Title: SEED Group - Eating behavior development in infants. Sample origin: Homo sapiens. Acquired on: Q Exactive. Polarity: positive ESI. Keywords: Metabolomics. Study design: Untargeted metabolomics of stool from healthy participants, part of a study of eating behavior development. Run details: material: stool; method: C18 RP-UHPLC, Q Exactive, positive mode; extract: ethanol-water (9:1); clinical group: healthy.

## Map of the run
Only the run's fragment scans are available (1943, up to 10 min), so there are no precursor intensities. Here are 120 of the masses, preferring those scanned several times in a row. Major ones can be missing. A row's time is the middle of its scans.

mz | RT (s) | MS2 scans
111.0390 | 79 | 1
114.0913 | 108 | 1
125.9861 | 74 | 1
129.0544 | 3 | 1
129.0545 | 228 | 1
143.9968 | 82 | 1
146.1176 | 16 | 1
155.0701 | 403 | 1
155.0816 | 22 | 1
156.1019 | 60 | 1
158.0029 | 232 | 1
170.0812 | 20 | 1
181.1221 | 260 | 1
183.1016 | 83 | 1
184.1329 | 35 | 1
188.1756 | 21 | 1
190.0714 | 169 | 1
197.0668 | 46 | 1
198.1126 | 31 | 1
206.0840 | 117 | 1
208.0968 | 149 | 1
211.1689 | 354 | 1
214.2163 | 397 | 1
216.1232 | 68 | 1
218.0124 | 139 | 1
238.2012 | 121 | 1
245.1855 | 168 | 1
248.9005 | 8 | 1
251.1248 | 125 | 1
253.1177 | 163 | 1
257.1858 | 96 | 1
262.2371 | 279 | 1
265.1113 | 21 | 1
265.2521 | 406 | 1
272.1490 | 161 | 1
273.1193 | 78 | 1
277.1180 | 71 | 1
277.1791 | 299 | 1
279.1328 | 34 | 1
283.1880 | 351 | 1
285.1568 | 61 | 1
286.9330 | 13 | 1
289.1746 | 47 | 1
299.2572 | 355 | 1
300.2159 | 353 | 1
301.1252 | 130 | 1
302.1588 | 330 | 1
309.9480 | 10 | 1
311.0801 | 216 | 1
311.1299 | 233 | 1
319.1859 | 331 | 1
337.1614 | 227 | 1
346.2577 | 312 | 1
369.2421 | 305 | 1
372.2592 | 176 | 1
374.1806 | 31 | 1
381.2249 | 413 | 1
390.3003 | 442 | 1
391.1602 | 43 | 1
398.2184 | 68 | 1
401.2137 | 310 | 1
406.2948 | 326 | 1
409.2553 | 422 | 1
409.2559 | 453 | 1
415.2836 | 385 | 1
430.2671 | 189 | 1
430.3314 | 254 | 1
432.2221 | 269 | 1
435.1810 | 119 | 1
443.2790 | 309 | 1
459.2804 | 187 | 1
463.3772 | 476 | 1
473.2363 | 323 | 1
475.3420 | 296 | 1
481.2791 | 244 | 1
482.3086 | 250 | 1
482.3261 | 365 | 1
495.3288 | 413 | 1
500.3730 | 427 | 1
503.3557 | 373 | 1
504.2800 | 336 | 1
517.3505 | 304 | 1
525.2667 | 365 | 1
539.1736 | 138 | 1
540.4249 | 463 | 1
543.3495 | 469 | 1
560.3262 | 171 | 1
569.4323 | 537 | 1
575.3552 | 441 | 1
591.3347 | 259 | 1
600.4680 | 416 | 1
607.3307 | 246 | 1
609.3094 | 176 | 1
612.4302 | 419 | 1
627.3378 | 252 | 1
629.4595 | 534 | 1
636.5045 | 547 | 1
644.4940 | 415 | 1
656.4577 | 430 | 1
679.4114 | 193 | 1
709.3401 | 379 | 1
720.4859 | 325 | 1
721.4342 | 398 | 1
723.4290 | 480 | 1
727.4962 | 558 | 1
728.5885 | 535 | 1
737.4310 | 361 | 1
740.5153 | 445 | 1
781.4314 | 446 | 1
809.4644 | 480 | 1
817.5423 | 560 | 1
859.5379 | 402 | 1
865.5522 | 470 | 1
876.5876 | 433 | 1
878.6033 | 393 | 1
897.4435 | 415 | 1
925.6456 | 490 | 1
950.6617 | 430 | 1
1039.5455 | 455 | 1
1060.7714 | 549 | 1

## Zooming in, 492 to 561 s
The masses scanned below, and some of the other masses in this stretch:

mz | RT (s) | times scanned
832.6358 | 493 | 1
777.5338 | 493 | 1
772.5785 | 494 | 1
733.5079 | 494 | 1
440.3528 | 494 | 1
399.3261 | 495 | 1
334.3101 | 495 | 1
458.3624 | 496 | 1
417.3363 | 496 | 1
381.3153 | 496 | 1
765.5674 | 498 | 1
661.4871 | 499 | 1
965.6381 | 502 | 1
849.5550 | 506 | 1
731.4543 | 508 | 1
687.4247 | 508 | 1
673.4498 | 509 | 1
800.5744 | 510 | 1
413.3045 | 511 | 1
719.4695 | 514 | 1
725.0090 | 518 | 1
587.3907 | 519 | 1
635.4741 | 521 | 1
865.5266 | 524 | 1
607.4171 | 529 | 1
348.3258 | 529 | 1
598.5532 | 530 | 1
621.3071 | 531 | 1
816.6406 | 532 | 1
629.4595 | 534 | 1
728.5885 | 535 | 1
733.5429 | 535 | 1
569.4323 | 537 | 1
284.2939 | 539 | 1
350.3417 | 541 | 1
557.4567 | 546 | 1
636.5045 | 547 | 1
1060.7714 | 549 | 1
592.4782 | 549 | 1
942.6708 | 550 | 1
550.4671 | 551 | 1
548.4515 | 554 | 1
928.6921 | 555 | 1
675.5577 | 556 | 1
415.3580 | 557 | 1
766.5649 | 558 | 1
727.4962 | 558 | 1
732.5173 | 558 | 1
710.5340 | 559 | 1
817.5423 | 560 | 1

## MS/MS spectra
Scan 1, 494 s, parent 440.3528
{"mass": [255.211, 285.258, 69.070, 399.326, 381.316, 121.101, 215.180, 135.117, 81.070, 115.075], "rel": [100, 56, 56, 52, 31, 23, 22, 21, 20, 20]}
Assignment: Ion formula probably C29H46NO2+.
Annotated peaks: 69.070 = C5H9+ | 81.070 = C6H9+ | 115.075 = C6H11O2+ | 135.117 = C10H15+ | 215.180 = C16H23+ | 255.211 = C19H27+ (C10H19NO2 lost) | 285.258 = C21H33+ (C8H13NO2 lost) | 381.316 = C27H41O+ (C2H5NO lost) | 399.326 = C27H43O2+ (C2H3N lost)

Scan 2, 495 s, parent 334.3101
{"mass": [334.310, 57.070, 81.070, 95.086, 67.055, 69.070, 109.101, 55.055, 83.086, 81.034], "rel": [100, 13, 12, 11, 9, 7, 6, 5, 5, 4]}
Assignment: Composition C22H40NO+; not identified further. Class: Fatty Acyls.
Annotated peaks: 55.055 = C4H7+ | 57.070 = C4H9+ | 67.055 = C5H7+ | 69.070 = C5H9+ | 81.034 = C5H5O+ | 81.070 = C6H9+ | 83.086 = C6H11+ | 95.086 = C7H11+ | 109.101 = C8H13+ | 334.310 = C22H40NO+ precursor

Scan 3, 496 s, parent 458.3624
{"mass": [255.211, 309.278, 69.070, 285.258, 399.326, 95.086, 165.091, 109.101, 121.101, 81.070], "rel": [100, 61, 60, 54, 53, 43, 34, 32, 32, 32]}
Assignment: Ion formula probably C29H48NO3+. Another ion of the same compound would help confirm this.
Annotated peaks: 69.070 = C5H9+ | 81.070 = C6H9+ | 95.086 = C7H11+ | 109.101 = C8H13+ | 165.091 = C10H13O2+ | 255.211 = C19H27+ | 285.258 = C21H33+ (C8H15NO3 lost) | 309.278 = C20H37O2+ (C9H11NO lost) | 399.326 = C27H43O2+ (C2H5NO lost)

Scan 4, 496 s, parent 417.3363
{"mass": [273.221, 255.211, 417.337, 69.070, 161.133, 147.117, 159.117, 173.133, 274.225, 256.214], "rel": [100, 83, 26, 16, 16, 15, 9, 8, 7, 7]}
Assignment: Level 2: Tigogenin | C27H44O3 | [M+H]+ | CC1CCC2(OC1)OC1CC3C4CCC5CC(O)CCC5(C)C4CCC3(C)C1C2C.
Annotated peaks: 69.070 = C5H9+ | 147.117 = C11H15+ | 159.117 = C12H15+ | 161.133 = C12H17+ | 173.133 = C13H17+ | 255.211 = C19H27+ (C8H18O3 lost) | 273.221 = C19H29O+ (C8H16O2 lost) | 417.337 = C27H45O3+ precursor

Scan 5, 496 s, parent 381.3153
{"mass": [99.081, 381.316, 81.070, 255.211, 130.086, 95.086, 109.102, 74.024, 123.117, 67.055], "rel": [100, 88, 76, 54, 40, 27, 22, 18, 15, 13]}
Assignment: Ion formula probably C27H41O+.
Annotated peaks: 67.055 = C5H7+ | 81.070 = C6H9+ | 95.086 = C7H11+ | 99.081 = C6H11O+ | 109.102 = C8H13+ | 123.117 = C9H15+ | 255.211 = C19H27+ (C8H14O lost) | 381.316 = C27H41O+ precursor

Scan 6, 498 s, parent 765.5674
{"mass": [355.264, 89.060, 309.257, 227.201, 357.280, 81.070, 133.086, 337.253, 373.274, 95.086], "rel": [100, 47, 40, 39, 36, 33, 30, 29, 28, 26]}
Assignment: Ion formula probably C48H77O7+.
Chance of each structure for C48H76O7 [M+H]+: 0.28 CC(CCC(=O)OC1CCC2(C)C(CCC3C2CC(O)C2(C)C(C(C)CCC(=O)O)CCC32)C1)C1CCC2C3CCC4CC(O)CCC4(C)C3CC(=O)C12C | 0.04 CC(CCC(=O)O)C1CCC2C3C(O)CC4CC(OC(=O)CCC(C)C5CCC6C7CCC8CC(O)CCC8(C)C7CC(=O)C56C)CCC4(C)C3CCC12C (in silico) | 0.68 not listed
Annotated peaks: 81.070 = C6H9+ | 95.086 = C7H11+ | 227.201 = C14H27O2+ | 309.257 = C23H33+ | 337.253 = C24H33O+ | 355.264 = C24H35O2+ | 357.280 = C24H37O2+ | 373.274 = C24H37O3+

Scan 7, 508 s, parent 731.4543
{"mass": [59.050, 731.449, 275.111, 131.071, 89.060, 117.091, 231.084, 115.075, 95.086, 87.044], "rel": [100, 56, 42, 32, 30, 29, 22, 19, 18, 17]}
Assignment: By mass alone: 131.071 C6H11O3+, 117.091 C6H13O2+, 115.075 C6H11O2+, 95.086 C7H11+, 89.060 C4H9O2+, 87.044 C4H7O2+, 59.050 C3H7O+. Often a marker: 89.060 (polyethylene glycol unit); isomers are possible.

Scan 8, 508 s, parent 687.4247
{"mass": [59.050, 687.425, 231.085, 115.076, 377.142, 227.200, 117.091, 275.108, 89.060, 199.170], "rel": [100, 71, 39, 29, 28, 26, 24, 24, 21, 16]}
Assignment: By mass alone: 115.076 C6H11O2+, 89.060 C4H9O2+, 59.050 C3H7O+. Often a marker: 89.060 (polyethylene glycol unit); isomers are possible.

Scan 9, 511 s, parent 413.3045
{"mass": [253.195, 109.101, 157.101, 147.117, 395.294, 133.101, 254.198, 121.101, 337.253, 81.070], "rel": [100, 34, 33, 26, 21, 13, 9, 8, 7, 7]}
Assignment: Likely formula C27H40O3 ([M+H]+, ion C27H41O3+). Class: Steroids and steroid derivatives.
Annotated peaks: 81.070 = C6H9+ | 109.101 = C8H13+ | 133.101 = C10H13+ | 147.117 = C11H15+ | 157.101 = C12H13+ | 253.195 = C19H25+ (C8H16O3 lost) | 337.253 = C24H33O+ (C3H8O2 lost) | 395.294 = C27H39O2+ (H2O lost)

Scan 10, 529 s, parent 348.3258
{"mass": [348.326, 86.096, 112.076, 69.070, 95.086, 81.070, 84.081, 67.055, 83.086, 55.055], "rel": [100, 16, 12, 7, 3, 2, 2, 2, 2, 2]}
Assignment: Composition C23H42NO+; not identified further. Class: Piperidines.
Annotated peaks: 55.055 = C4H7+ | 67.055 = C5H7+ | 69.070 = C5H9+ | 81.070 = C6H9+ | 83.086 = C6H11+ | 84.081 = C5H10N+ | 86.096 = C5H12N+ | 95.086 = C7H11+ | 112.076 = C6H10NO+ | 348.326 = C23H42NO+ precursor

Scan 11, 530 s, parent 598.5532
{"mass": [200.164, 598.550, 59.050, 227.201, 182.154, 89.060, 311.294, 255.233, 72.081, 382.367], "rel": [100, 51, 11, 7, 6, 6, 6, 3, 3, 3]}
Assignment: Ion formula probably C35H72N3O4+.
Annotated peaks: 59.050 = C3H7O+ | 182.154 = C11H20NO+ | 200.164 = C11H22NO2+ | 227.201 = C14H27O2+ | 311.294 = C20H39O2+ | 598.550 = C35H72N3O4+ precursor

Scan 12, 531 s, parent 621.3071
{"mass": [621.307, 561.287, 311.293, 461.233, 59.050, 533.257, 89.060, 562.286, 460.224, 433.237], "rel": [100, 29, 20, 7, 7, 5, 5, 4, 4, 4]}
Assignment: Ion formula probably C37H41N4O5+.
Chance of each structure for C37H40N4O5 [M+H]+: 0.13 C=Cc1c(C)c2cc3nc(c4c5[nH]c(cc6nc(cc1[nH]2)C(C)=C6CC)c(C)c5C(=C)C4(O)C(=O)OC)C(CCC(=O)OCC)C3 | 0.87 not listed
Annotated peaks: 59.050 = C3H7O+ | 460.224 = C27H30N3O4+ (C10H11NO lost) | 533.257 = C33H33N4O3+ (C4H8O2 lost) | 561.287 = C35H37N4O3+ (C2H4O2 lost) | 562.286 = C36H38N2O4+• | 621.307 = C37H41N4O5+ precursor

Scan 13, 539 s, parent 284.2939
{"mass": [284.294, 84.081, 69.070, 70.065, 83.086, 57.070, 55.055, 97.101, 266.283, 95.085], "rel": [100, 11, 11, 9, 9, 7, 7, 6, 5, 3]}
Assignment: Composition C18H38NO+; not identified further.
Annotated peaks: 55.055 = C4H7+ | 57.070 = C4H9+ | 69.070 = C5H9+ | 70.065 = C4H8N+ | 83.086 = C6H11+ | 84.081 = C5H10N+ | 95.085 = C7H11+ | 97.101 = C7H13+ (C11H25NO lost) | 266.283 = C18H36N+ (H2O lost) | 284.294 = C18H38NO+ precursor

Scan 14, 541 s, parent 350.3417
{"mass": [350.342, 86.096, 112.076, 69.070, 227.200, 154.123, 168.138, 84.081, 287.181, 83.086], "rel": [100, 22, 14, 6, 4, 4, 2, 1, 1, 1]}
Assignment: Likely formula C23H43NO ([M+H]+, ion C23H44NO+). Class: Piperidines.
Annotated peaks: 69.070 = C5H9+ | 84.081 = C5H10N+ | 86.096 = C5H12N+ | 112.076 = C6H10NO+ | 154.123 = C9H16NO+ (C14H28 lost) | 168.138 = C10H18NO+ (C13H26 lost) | 350.342 = C23H44NO+ precursor

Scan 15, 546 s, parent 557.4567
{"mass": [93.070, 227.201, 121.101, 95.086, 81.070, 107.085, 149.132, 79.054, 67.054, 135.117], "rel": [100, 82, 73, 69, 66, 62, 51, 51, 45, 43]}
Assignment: Composition C36H61O4+; not identified further.
Annotated peaks: 67.054 = C5H7+ | 79.054 = C6H7+ | 81.070 = C6H9+ | 93.070 = C7H9+ | 95.086 = C7H11+ | 107.085 = C8H11+ | 135.117 = C10H15+ | 149.132 = C11H17+ | 227.201 = C14H27O2+

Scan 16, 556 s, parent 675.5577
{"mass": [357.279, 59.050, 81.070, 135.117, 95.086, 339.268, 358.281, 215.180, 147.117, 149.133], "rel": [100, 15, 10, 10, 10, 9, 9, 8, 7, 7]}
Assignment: Composition C42H75O6+; not identified further.
Annotated peaks: 59.050 = C3H7O+ | 81.070 = C6H9+ | 95.086 = C7H11+ | 135.117 = C10H15+ | 147.117 = C11H15+ | 149.133 = C11H17+ | 215.180 = C16H23+ | 339.268 = C24H35O+ | 357.279 = C24H37O2+

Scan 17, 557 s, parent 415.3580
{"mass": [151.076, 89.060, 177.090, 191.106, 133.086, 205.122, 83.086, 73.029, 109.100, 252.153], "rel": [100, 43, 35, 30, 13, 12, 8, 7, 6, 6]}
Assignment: Composition C28H47O2+; not identified further.
Chance of each structure for C28H46O2 [M+H]+: 0.14 CC(C)=CCCC(C)CCCC(C)CCCC1(C)CCc2cc(O)c(C)c(C)c2O1 | 0.07 CC(C)=CCCC(C)CCCC(C)CCCC1(C)CCc2c(C)c(O)cc(C)c2O1 | 0.79 not listed
Annotated peaks: 73.029 = C3H5O2+ | 83.086 = C6H11+ | 151.076 = C9H11O2+ | 177.090 = C11H13O2+ | 191.106 = C12H15O2+ | 205.122 = C13H17O2+

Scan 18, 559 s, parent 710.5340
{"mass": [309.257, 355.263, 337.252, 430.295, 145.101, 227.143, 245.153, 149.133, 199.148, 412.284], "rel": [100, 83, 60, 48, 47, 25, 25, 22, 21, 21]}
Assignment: Likely formula C44H71NO6 ([M+H]+, ion C44H72NO6+).
Chance of each structure for C44H71NO6 [M+H]+: 0.20 CCCCCC=CCC=CCCCCCCCC(=O)OC1CCC2(C)C(CCC3C2CC(=O)C2(C)C(C(C)CCC(=O)NCC(=O)O)CCC32)C1 (in silico) | 0.80 not listed
Annotated peaks: 145.101 = C11H13+ | 149.133 = C11H17+ | 199.148 = C15H19+ | 227.143 = C16H19O+ | 245.153 = C16H21O2+ | 309.257 = C23H33+ | 337.252 = C24H33O+ | 355.263 = C24H35O2+ | 412.284 = C26H38NO3+ | 430.295 = C26H40NO4+

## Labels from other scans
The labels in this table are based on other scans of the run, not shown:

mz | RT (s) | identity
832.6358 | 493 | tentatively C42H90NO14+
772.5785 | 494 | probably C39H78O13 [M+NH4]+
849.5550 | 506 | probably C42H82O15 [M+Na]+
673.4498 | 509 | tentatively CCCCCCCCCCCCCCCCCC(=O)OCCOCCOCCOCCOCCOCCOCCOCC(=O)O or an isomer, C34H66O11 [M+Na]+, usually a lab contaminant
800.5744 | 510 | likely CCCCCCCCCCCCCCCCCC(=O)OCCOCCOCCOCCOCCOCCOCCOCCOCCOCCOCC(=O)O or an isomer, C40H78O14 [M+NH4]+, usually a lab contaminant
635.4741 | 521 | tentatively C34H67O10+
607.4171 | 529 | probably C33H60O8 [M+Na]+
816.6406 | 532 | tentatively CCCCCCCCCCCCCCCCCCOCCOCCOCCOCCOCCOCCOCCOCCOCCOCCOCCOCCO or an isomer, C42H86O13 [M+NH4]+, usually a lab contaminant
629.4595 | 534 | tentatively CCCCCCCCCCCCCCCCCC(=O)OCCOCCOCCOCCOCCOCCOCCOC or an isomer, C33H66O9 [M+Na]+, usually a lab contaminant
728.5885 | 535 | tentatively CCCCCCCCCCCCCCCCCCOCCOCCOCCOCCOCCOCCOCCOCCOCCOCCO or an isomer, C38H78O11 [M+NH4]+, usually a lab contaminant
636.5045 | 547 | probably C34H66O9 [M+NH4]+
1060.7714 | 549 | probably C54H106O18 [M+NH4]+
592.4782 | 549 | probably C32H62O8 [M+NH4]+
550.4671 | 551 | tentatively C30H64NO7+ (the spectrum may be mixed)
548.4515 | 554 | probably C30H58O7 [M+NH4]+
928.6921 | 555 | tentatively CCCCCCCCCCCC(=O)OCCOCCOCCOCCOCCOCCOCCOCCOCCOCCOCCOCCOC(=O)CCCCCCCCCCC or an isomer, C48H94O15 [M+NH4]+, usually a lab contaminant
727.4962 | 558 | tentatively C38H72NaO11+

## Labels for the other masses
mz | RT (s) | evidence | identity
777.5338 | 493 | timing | probably [M+Na]+ of the molecule that gives 772.5785 (C39H78O13)
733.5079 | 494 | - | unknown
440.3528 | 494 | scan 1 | tentatively C29H46NO2+
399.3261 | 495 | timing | probably [M+H-H2O]+ of the molecule that gives 417.3363 (putatively Tigogenin)
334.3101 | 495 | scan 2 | C22H40NO+
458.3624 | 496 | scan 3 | tentatively C29H48NO3+
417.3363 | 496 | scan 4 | putatively Tigogenin, C27H44O3 [M+H]+
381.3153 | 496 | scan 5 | tentatively C27H41O+
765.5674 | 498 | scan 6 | tentatively C48H77O7+
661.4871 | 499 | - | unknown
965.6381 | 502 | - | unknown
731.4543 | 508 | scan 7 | unknown
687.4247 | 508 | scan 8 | unknown
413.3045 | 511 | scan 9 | probably C27H40O3 [M+H]+
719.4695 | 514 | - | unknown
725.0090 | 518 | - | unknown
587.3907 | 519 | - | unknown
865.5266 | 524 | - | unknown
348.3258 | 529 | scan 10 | C23H42NO+
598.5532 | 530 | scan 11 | tentatively C35H72N3O4+
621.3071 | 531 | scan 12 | tentatively C37H41N4O5+
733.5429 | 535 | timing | probably [M+Na]+ of the molecule that gives 728.5885 (C38H78O11), usually a lab contaminant
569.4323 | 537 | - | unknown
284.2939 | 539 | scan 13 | C18H38NO+
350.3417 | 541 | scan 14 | probably C23H43NO [M+H]+
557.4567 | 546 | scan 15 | C36H61O4+
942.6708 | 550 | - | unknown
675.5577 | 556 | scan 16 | C42H75O6+
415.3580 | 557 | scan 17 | C28H47O2+
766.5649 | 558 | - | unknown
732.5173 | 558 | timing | probably [M+Na]+ of the molecule that gives 710.5340 (C44H71NO6)
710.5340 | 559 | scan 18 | probably C44H71NO6 [M+H]+
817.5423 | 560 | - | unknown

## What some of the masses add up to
- At 494 s, 2 masses probably come from one molecule, C39H78O13: 772.5785 [M+NH4]+ and 777.5338 [M+Na]+.
- At 496 s, 2 masses probably come from one molecule, putatively Tigogenin (C27H44O3): 417.3363 [M+H]+ and 399.3261 [M+H-H2O]+.
- At 535 s, 2 masses probably come from one molecule, tentatively CCCCCCCCCCCCCCCCCCOCCOCCOCCOCCOCCOCCOCCOCCOCCOCCO or an isomer (C38H78O11), usually a lab contaminant: 728.5885 [M+NH4]+ and 733.5429 [M+Na]+.
- At 559 s, 2 masses probably come from one molecule, C44H71NO6: 710.5340 [M+H]+ and 732.5173 [M+Na]+.